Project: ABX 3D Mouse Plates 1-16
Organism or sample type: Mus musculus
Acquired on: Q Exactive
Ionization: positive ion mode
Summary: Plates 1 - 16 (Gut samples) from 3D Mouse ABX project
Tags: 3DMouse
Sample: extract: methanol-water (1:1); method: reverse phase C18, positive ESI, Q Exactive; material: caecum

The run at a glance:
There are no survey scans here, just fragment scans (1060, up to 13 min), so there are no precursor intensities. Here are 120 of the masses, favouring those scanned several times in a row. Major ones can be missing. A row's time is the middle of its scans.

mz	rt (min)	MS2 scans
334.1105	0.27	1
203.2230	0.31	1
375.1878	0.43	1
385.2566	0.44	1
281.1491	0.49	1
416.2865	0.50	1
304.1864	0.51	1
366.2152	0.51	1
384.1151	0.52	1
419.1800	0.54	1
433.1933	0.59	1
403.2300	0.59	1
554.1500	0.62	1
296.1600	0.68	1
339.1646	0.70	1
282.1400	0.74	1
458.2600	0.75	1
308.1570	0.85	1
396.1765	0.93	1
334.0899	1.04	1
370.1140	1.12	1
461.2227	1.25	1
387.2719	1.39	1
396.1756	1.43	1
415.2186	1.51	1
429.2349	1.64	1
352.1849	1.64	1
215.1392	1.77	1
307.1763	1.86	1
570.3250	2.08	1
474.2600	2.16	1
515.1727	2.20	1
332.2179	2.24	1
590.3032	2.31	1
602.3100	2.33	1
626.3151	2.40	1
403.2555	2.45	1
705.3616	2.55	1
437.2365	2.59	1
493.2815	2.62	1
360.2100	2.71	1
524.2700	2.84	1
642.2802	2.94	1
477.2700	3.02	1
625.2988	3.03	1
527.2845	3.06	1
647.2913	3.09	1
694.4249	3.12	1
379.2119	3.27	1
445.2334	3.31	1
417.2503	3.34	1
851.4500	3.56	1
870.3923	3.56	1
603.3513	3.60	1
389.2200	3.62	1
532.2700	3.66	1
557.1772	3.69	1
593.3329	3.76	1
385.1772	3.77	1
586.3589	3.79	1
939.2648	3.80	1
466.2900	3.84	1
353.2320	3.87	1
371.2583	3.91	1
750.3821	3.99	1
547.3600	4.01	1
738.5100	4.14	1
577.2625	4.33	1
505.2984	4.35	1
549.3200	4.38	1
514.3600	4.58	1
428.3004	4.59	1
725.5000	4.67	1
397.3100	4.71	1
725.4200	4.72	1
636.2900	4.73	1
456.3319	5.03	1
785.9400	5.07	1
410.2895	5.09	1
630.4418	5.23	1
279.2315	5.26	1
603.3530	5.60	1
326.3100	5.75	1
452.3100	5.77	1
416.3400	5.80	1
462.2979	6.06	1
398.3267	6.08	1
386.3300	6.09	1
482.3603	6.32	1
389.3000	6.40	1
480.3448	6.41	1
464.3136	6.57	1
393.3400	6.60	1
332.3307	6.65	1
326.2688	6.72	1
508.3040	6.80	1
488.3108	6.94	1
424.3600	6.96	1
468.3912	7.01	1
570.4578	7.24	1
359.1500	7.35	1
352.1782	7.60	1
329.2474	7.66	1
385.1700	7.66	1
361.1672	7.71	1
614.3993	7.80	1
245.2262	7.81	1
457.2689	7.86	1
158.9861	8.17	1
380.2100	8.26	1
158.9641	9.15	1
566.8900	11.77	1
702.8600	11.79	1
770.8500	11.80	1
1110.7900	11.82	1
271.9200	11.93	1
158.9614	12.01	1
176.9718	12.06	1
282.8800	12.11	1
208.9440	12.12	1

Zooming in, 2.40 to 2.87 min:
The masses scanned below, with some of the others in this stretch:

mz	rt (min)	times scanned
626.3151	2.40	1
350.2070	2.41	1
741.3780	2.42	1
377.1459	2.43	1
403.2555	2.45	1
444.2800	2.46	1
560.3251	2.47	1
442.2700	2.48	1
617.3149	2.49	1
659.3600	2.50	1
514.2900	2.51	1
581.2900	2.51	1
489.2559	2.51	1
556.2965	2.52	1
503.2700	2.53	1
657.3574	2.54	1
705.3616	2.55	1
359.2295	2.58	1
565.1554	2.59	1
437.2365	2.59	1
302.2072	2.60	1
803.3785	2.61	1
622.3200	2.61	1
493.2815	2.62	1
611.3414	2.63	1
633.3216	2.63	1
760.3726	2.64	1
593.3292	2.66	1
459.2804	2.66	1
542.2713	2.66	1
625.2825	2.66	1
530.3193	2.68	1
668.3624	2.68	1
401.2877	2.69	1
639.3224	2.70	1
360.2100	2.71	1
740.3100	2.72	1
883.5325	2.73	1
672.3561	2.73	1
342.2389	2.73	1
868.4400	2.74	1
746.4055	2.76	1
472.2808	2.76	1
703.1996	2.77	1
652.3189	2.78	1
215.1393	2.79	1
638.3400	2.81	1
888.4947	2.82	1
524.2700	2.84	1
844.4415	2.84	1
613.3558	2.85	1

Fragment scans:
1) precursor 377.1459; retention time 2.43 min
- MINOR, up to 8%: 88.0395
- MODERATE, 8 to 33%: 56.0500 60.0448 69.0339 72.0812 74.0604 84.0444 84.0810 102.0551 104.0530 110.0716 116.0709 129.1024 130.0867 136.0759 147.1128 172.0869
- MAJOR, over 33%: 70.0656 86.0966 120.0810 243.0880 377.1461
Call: [M+H]+ of C17H20N4O6, probably Riboflavin, Cc1cc2nc3c(=O)[nH]c(=O)nc-3n(CC(O)C(O)C(O)CO)c2cc1C. (p = 0.84). Class: Pteridines and derivatives.
Chance of each structure for C17H20N4O6 [M+H]+:
  Riboflavin, Cc1cc2nc3c(=O)[nH]c(=O)nc-3n(CC(O)C(O)C(O)CO)c2cc1C, p=0.84
  something else, p=0.16
Peak assignments:
  56.0500 C3H6N+
  60.0448 C2H6NO+
  69.0339 C4H5O+
  70.0656 C4H8N+
  72.0812 C4H10N+
  74.0604 C3H8NO+
  84.0444 C4H6NO+
  84.0810 C5H10N+
  86.0966 C5H12N+
  88.0395 C3H6NO2+
  102.0551 C4H8NO2+
  110.0716 C5H8N3+
  116.0709 C5H10NO2+
  120.0810 C8H10N+
  129.1024 C6H13N2O+
  130.0867 C6H12NO2+
  136.0759 C8H10NO+
  147.1128 C6H15N2O2+
  172.0869 C10H10N3+
  243.0880 C12H11N4O2+ from *n1c2nc(=O)[nH]c(=O)c-2nc2cc(C)c(C)cc21
  377.1461 precursor

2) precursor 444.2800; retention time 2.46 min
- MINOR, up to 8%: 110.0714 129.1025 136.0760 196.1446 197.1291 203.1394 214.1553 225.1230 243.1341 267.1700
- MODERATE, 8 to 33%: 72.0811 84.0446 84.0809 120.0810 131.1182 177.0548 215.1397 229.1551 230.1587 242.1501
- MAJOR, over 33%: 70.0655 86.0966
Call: Ion formula probably C20H38N5O6+. (p = 0.69).
Peak assignments:
  70.0655 C4H8N+
  72.0811 C4H10N+
  84.0446 C4H6NO+
  84.0809 C5H10N+
  86.0966 C5H12N+
  110.0714 C5H8N3+
  120.0810 C8H10N+
  129.1025 C6H13N2O+
  131.1182 C6H15N2O+
  136.0760 C8H10NO+
  177.0548 C10H9O3+
  196.1446 C10H18N3O+
  197.1291 C10H17N2O2+
  203.1394 C9H19N2O3+
  214.1553 C10H20N3O2+
  215.1397 C10H19N2O3+
  225.1230 C11H17N2O3+
  229.1551 C11H21N2O3+
  242.1501 C11H20N3O3+
  243.1341 C11H19N2O4+
  267.1700 C14H23N2O3+

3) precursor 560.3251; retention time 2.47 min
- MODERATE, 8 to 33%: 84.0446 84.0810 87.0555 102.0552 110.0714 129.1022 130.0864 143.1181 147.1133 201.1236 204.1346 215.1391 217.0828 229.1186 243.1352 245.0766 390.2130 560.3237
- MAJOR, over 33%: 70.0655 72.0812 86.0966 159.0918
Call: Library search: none. Formula: undetermined. Fragments with one fitting formula: 159.0918 C10H11N2+, 147.1133 C6H15N2O2+, 143.1181 C7H15N2O+, 130.0864 C6H12NO2+, 129.1022 C6H13N2O+, 110.0714 C5H8N3+, 102.0552 C4H8NO2+, 87.0555 C3H7N2O+, 86.0966 C5H12N+, 84.0810 C5H10N+, 84.0446 C4H6NO+, 72.0812 C4H10N+, 70.0655 C4H8N+. Commonly read as 159.0918 (tryptophan immonium), 86.0966 (leucine or isoleucine immonium), 84.0810 (lysine or pipecolate immonium), though other structures fit.

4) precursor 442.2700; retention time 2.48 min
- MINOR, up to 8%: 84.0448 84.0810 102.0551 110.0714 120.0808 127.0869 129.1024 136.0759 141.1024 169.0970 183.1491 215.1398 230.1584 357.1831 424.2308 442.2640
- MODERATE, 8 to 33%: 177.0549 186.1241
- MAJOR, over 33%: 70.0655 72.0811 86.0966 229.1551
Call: Ion C25H36N3O4+, likely [M+H]+ of C25H35N3O4; structure open. This scan alone may not settle the call. (p = 0.72).
Chance of each structure for C25H35N3O4 [M+H]+:
  NCCCCN(CCCNC(=O)CCc1ccc(O)cc1)C(=O)CCc1ccc(O)cc1 (in silico), p=0.07
  O=C(CCc1ccc(O)cc1)NCCCCNCCCNC(=O)CCc1ccc(O)cc1 (in silico), p=0.04
  something else, p=0.89
Peak assignments:
  70.0655 C4H8N+
  72.0811 C4H10N+
  84.0448 C4H6NO+
  84.0810 C5H10N+
  86.0966 C5H12N+
  110.0714 C5H8N3+
  120.0808 C8H10N+
  127.0869 C6H11N2O+
  129.1024 C6H13N2O+
  136.0759 C8H10NO+
  141.1024 C7H13N2O+
  169.0970 C8H13N2O2+
  177.0549 C10H9O3+
  183.1491 C10H19N2O+
  186.1241 C8H16N3O2+
  215.1398 C10H19N2O3+
  229.1551 C11H21N2O3+

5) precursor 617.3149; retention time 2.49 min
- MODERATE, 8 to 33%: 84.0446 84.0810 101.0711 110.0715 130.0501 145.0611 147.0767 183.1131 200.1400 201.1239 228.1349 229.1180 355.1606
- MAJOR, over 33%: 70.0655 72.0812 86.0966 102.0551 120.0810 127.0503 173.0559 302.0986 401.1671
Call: Ion formula probably C26H45N6O11+. The call may need more than this one scan. (p = 0.81).
Peak assignments:
  70.0655 C4H8N+
  72.0812 C4H10N+
  84.0446 C4H6NO+
  84.0810 C5H10N+
  86.0966 C5H12N+
  101.0711 C4H9N2O+
  102.0551 C4H8NO2+
  110.0715 C5H8N3+
  120.0810 C8H10N+
  127.0503 C5H7N2O2+
  130.0501 C5H8NO3+
  145.0611 C5H9N2O3+
  147.0767 C5H11N2O3+
  173.0559 C6H9N2O4+
  183.1131 C9H15N2O2+
  200.1400 C9H18N3O2+
  201.1239 C9H17N2O3+
  228.1349 C10H18N3O3+
  229.1180 C10H17N2O4+
  302.0986 C11H16N3O7+
  401.1671 C16H25N4O8+

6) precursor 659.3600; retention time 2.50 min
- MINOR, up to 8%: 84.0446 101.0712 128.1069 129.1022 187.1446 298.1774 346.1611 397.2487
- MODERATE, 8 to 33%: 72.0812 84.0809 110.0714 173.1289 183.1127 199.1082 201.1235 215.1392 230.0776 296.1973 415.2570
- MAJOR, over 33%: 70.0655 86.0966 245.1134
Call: Ion C29H51N6O11+, likely [M+H]+ of C29H50N6O11; structure open. (p = 0.86).
Peak assignments:
  70.0655 C4H8N+
  72.0812 C4H10N+
  84.0446 C4H6NO+
  84.0809 C5H10N+
  86.0966 C5H12N+
  101.0712 C4H9N2O+
  110.0714 C5H8N3+
  128.1069 C7H14NO+
  129.1022 C6H13N2O+
  173.1289 C8H17N2O2+
  183.1127 C9H15N2O2+
  187.1446 C9H19N2O2+
  199.1082 C9H15N2O3+
  201.1235 C9H17N2O3+
  215.1392 C10H19N2O3+
  230.0776 C8H12N3O5+
  245.1134 C10H17N2O5+
  296.1973 C15H26N3O3+
  298.1774 C14H24N3O4+
  346.1611 C14H24N3O7+

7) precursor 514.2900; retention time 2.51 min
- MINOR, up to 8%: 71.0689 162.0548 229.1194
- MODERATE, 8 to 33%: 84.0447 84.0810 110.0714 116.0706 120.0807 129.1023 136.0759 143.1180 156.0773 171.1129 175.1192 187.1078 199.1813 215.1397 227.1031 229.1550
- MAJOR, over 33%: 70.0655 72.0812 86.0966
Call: Ion formula probably C23H40N5O8+. (p = 0.69).
Peak assignments:
  70.0655 C4H8N+
  72.0812 C4H10N+
  84.0447 C4H6NO+
  84.0810 C5H10N+
  86.0966 C5H12N+
  110.0714 C5H8N3+
  116.0706 C5H10NO2+
  120.0807 C8H10N+
  129.1023 C6H13N2O+
  136.0759 C8H10NO+
  143.1180 C7H15N2O+
  156.0773 C6H10N3O2+
  162.0548 C9H8NO2+
  171.1129 C8H15N2O2+
  175.1192 C6H15N4O2+
  187.1078 C8H15N2O3+
  199.1813 C11H23N2O+
  215.1397 C10H19N2O3+
  227.1031 C10H15N2O4+
  229.1194 C10H17N2O4+
  229.1550 C11H21N2O3+

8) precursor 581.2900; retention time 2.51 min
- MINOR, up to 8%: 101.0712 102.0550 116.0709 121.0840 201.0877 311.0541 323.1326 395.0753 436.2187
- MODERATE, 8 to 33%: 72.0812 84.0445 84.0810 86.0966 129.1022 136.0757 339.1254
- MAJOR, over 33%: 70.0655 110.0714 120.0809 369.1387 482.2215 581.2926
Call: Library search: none. Ranked ion formulas (unconfirmed): C24H42N6NaO9+ 0.14. Fragments with one fitting formula: 136.0757 C8H10NO+, 129.1022 C6H13N2O+, 120.0809 C8H10N+, 116.0709 C5H10NO2+, 110.0714 C5H8N3+, 102.0550 C4H8NO2+, 101.0712 C4H9N2O+, 86.0966 C5H12N+, 84.0810 C5H10N+, 84.0445 C4H6NO+, 72.0812 C4H10N+, 70.0655 C4H8N+. Commonly read as 136.0757 (tyrosine immonium), 120.0809 (phenylalanine immonium), 110.0714 (histidine immonium), though other structures fit.

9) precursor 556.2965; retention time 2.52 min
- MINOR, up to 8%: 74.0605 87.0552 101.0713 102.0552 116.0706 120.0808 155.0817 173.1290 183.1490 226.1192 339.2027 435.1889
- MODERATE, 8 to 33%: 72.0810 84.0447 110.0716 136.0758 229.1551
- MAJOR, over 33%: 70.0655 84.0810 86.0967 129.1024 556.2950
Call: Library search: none. Formula: undetermined. Fragments with one fitting formula: 173.1290 C8H17N2O2+, 155.0817 C7H11N2O2+, 136.0758 C8H10NO+, 129.1024 C6H13N2O+, 116.0706 C5H10NO2+, 110.0716 C5H8N3+, 102.0552 C4H8NO2+, 87.0552 C3H7N2O+, 86.0967 C5H12N+, 84.0810 C5H10N+, 84.0447 C4H6NO+, 74.0605 C3H8NO+, 72.0810 C4H10N+, 70.0655 C4H8N+. Commonly read as 110.0716 (histidine immonium), 86.0967 (leucine or isoleucine immonium), 84.0810 (lysine or pipecolate immonium), though other structures fit.

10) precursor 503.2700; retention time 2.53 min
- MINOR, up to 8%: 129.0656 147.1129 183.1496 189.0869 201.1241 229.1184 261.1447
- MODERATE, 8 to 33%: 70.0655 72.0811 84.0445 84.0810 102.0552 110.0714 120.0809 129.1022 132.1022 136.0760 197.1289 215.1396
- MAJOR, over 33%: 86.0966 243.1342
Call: Ion formula probably C22H39N4O9+. (p = 0.74).
Peak assignments:
  70.0655 C4H8N+
  72.0811 C4H10N+
  84.0445 C4H6NO+
  84.0810 C5H10N+
  86.0966 C5H12N+
  102.0552 C4H8NO2+
  110.0714 C5H8N3+
  120.0809 C8H10N+
  129.0656 C5H9N2O2+
  129.1022 C6H13N2O+
  132.1022 C6H14NO2+
  136.0760 C8H10NO+
  147.1129 C6H15N2O2+
  183.1496 C10H19N2O+
  197.1289 C10H17N2O2+
  201.1241 C9H17N2O3+
  215.1396 C10H19N2O3+
  243.1342 C11H19N2O4+
  261.1447 C11H21N2O5+

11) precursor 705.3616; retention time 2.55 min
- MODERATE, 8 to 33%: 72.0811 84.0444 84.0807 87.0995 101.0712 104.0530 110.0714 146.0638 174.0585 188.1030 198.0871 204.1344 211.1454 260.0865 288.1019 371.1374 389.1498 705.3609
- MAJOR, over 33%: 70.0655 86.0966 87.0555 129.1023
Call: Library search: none. Formula: undetermined. Fragments with one fitting formula: 129.1023 C6H13N2O+, 110.0714 C5H8N3+, 101.0712 C4H9N2O+, 87.0555 C3H7N2O+, 86.0966 C5H12N+, 84.0807 C5H10N+, 84.0444 C4H6NO+, 72.0811 C4H10N+, 70.0655 C4H8N+. Commonly read as 86.0966 (leucine or isoleucine immonium), 70.0655 (proline immonium), though other structures fit.

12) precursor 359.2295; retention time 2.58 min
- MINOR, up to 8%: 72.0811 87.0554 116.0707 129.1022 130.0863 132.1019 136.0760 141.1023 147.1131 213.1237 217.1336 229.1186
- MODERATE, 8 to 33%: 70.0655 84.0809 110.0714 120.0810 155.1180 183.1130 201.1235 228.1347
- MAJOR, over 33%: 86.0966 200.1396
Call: Tentatively Asn-Leu-Ile, CCC(C)C(NC(=O)C(CC(C)C)NC(=O)C(N)CC(N)=O)C(=O)O or a related isomer (C16H30N4O5, [M+H]+). (p = 0.52).
Peak assignments:
  70.0655 C4H8N+
  72.0811 C4H10N+
  84.0809 C5H10N+
  86.0966 C5H12N+
  87.0554 C3H7N2O+
  110.0714 C5H8N3+
  116.0707 C5H10NO2+
  120.0810 C8H10N+
  129.1022 C6H13N2O+
  130.0863 C6H12NO2+
  132.1019 C6H14NO2+
  136.0760 C8H10NO+
  141.1023 C7H13N2O+
  147.1131 C6H15N2O2+
  155.1180 C8H15N2O+
  183.1130 C9H15N2O2+
  200.1396 C9H18N3O2+
  201.1235 C9H17N2O3+
  213.1237 C10H17N2O3+
  217.1336 C13H17N2O+
  228.1347 C10H18N3O3+
  229.1186 C10H17N2O4+

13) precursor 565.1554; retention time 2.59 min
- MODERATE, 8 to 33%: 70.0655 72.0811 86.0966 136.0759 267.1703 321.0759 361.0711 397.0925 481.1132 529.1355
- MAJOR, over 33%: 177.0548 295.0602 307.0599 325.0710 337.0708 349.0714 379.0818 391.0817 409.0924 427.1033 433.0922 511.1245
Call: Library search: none. Formula: undetermined. Mass differences fit 2 H2O to 529.1355, 3 H2O to 511.1245. Fragments with one fitting formula: 136.0759 C8H10NO+, 86.0966 C5H12N+, 72.0811 C4H10N+, 70.0655 C4H8N+. Commonly read as 136.0759 (tyrosine immonium), 86.0966 (leucine or isoleucine immonium), 70.0655 (proline immonium), though other structures fit.

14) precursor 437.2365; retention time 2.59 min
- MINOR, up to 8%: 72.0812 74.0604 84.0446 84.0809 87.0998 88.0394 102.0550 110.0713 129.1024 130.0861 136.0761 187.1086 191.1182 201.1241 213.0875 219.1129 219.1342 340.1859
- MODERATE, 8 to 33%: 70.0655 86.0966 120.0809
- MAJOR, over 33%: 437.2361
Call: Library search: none. Formula: undetermined. Fragments with one fitting formula: 136.0761 C8H10NO+, 130.0861 C6H12NO2+, 129.1024 C6H13N2O+, 120.0809 C8H10N+, 110.0713 C5H8N3+, 102.0550 C4H8NO2+, 88.0394 C3H6NO2+, 86.0966 C5H12N+, 84.0809 C5H10N+, 84.0446 C4H6NO+, 72.0812 C4H10N+, 70.0655 C4H8N+. Commonly read as 136.0761 (tyrosine immonium), 120.0809 (phenylalanine immonium), 110.0713 (histidine immonium), though other structures fit.

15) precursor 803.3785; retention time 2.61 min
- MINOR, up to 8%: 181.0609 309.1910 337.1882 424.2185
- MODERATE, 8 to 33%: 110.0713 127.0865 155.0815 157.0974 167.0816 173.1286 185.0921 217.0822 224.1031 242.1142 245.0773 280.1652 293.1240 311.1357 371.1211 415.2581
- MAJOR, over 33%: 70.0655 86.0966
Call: Ion C33H55N8O15+, likely [M+H]+ of C33H54N8O15; structure open. (p = 0.91).
Peak assignments:
  70.0655 C4H8N+
  86.0966 C5H12N+
  110.0713 C5H8N3+
  127.0865 C6H11N2O+
  155.0815 C7H11N2O2+
  157.0974 C7H13N2O2+
  167.0816 C8H11N2O2+
  173.1286 C8H17N2O2+
  181.0609 C8H9N2O3+
  185.0921 C8H13N2O3+
  217.0822 C8H13N2O5+
  224.1031 C10H14N3O3+
  245.0773 C9H13N2O6+
  280.1652 C14H22N3O3+
  309.1910 C14H29O7+

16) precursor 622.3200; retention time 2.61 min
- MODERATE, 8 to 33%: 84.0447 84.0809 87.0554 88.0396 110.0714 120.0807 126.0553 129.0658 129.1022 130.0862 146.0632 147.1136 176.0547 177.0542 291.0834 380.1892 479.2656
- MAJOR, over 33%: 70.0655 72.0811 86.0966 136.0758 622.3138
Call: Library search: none. Ranked ion formulas (unconfirmed): C28H44N7O9+ 0.09. Fragments with one fitting formula: 136.0758 C8H10NO+, 130.0862 C6H12NO2+, 129.1022 C6H13N2O+, 129.0658 C5H9N2O2+, 126.0553 C6H8NO2+, 120.0807 C8H10N+, 110.0714 C5H8N3+, 88.0396 C3H6NO2+, 87.0554 C3H7N2O+, 86.0966 C5H12N+, 84.0809 C5H10N+, 84.0447 C4H6NO+, 72.0811 C4H10N+, 70.0655 C4H8N+. Commonly read as 136.0758 (tyrosine immonium), 120.0807 (phenylalanine immonium), 86.0966 (leucine or isoleucine immonium), though other structures fit.

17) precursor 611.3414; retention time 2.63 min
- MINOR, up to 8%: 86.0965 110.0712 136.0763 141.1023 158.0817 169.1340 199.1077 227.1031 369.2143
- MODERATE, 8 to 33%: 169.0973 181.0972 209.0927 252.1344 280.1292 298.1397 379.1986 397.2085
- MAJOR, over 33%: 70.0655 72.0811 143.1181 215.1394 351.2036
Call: Ion C28H47N6O9+, likely [M+H]+ of C28H46N6O9; structure open. (p = 0.92). Class: Polypeptides.
Chance of each structure for C28H46N6O9 [M+H]+:
  CC(NC(=O)C1CCCN1C(=O)C(N)CCC(=O)O)C(=O)NC(C(=O)N1CCCC1C(=O)NC(C(=O)O)C(C)C)C(C)C (in silico), p=0.17
  something else, p=0.83
Peak assignments:
  70.0655 C4H8N+
  72.0811 C4H10N+
  86.0965 C5H12N+
  110.0712 C5H8N3+
  136.0763 C8H10NO+
  143.1181 C7H15N2O+
  158.0817 C7H12NO3+
  169.0973 C8H13N2O2+
  181.0972 C9H13N2O2+
  199.1077 C9H15N2O3+
  209.0927 C10H13N2O3+
  215.1394 C10H19N2O3+
  227.1031 C10H15N2O4+
  252.1344 C12H18N3O3+
  280.1292 C13H18N3O4+
  298.1397 C13H20N3O5+
  351.2036 C17H27N4O4+
  369.2143 C17H29N4O5+
  379.1986 C18H27N4O5+
  397.2085 C18H29N4O6+

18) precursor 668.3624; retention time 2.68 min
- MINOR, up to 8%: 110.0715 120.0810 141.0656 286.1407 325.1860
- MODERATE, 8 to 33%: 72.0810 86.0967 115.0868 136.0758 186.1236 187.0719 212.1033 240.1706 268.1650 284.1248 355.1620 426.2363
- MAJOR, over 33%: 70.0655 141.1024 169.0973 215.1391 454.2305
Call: Ion C30H50N7O10+, likely [M+H]+ of C30H49N7O10; structure open. (p = 0.94).
Peak assignments:
  70.0655 C4H8N+
  72.0810 C4H10N+
  86.0967 C5H12N+
  110.0715 C5H8N3+
  115.0868 C5H11N2O+
  120.0810 C8H10N+
  136.0758 C8H10NO+
  141.1024 C7H13N2O+
  169.0973 C8H13N2O2+
  186.1236 C8H16N3O2+
  212.1033 C9H14N3O3+
  215.1391 C10H19N2O3+
  240.1706 C12H22N3O2+
  268.1650 C13H22N3O3+
  355.1620 C15H23N4O6+
  426.2363 C19H32N5O6+
  454.2305 C20H32N5O7+

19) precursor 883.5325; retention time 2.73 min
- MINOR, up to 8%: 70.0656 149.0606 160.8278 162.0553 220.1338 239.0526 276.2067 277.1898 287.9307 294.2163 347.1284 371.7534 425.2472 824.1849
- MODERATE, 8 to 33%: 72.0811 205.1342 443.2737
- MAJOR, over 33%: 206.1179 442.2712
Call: The ion is C50H71N6O8+. (p = 0.91).
Peak assignments:
  70.0656 C4H8N+
  72.0811 C4H10N+
  162.0553 C9H8NO2+
  205.1342 C12H17N2O+
  206.1179 C12H16NO2+
  220.1338 C13H18NO2+
  276.2067 C16H26N3O+
  425.2472 C30H33O2+
  442.2712 C25H36N3O4+

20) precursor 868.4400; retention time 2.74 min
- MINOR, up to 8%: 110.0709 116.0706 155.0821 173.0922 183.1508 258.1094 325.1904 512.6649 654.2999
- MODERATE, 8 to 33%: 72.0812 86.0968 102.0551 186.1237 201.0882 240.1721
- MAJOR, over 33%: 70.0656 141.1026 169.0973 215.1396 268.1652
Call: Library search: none. Formula: undetermined. Fragments with one fitting formula: 173.0922 C7H13N2O3+, 169.0973 C8H13N2O2+, 155.0821 C7H11N2O2+, 141.1026 C7H13N2O+, 116.0706 C5H10NO2+, 110.0709 C5H8N3+, 102.0551 C4H8NO2+, 86.0968 C5H12N+, 72.0812 C4H10N+, 70.0656 C4H8N+. Commonly read as 70.0656 (proline immonium), though other structures fit.

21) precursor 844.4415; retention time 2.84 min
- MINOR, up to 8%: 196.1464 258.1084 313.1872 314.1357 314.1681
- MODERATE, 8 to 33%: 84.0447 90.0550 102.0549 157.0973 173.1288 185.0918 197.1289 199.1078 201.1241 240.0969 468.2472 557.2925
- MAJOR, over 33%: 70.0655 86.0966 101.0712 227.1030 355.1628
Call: Ion C36H62N9O14+, likely [M+H]+ of C36H61N9O14; structure open. (p = 0.92).
Peak assignments:
  70.0655 C4H8N+
  84.0447 C4H6NO+
  86.0966 C5H12N+
  90.0550 C3H8NO2+
  101.0712 C4H9N2O+
  102.0549 C4H8NO2+
  157.0973 C7H13N2O2+
  173.1288 C8H17N2O2+
  185.0918 C8H13N2O3+
  197.1289 C10H17N2O2+
  199.1078 C9H15N2O3+
  201.1241 C9H17N2O3+
  227.1030 C10H15N2O4+
  240.0969 C8H12N6O3+•
  258.1084 C10H16N3O5+

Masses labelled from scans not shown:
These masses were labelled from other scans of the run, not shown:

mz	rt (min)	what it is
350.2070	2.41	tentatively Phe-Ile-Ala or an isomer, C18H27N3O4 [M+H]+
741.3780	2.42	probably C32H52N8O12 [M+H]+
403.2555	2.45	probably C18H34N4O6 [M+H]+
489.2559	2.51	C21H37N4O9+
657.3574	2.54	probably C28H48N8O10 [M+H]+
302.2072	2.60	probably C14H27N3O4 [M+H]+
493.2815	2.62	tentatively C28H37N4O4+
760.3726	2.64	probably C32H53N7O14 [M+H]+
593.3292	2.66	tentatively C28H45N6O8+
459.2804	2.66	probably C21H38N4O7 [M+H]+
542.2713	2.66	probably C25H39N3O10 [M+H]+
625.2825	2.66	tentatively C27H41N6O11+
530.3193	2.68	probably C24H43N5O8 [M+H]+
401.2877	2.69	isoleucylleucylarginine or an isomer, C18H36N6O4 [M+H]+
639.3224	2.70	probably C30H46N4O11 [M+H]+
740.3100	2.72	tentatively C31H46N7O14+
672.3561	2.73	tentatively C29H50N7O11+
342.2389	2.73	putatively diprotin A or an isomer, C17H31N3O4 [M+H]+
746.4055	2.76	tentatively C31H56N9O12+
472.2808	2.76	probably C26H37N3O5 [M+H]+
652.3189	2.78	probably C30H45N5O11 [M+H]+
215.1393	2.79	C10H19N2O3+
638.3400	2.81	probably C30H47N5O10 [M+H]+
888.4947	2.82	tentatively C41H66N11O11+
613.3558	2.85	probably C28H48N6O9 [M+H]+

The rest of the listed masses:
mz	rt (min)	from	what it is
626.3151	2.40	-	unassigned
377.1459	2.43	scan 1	likely Riboflavin, C17H20N4O6 [M+H]+
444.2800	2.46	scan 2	tentatively C20H38N5O6+
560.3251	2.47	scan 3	unassigned
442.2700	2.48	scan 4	probably C25H35N3O4 [M+H]+
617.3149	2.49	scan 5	tentatively C26H45N6O11+
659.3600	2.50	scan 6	probably C29H50N6O11 [M+H]+
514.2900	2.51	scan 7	tentatively C23H40N5O8+
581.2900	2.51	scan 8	unassigned
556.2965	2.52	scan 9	unassigned
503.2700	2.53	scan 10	tentatively C22H39N4O9+
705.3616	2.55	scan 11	unassigned
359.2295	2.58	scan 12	tentatively Asn-Leu-Ile or an isomer, C16H30N4O5 [M+H]+
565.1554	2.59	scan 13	unassigned
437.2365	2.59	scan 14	unassigned
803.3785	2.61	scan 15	probably C33H54N8O15 [M+H]+
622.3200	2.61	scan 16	unassigned
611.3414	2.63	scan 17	probably C28H46N6O9 [M+H]+
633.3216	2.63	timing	probably [M+Na]+ of the molecule that gives 611.3414 (C28H46N6O9)
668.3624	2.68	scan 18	probably C30H49N7O10 [M+H]+
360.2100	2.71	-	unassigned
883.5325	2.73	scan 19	C50H71N6O8+
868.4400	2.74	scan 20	unassigned
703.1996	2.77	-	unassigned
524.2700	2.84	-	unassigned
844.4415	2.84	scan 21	probably C36H61N9O14 [M+H]+

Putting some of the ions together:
- At 2.63 min, 2 masses probably come from one molecule, C28H46N6O9: 611.3414 [M+H]+ and 633.3216 [M+Na]+.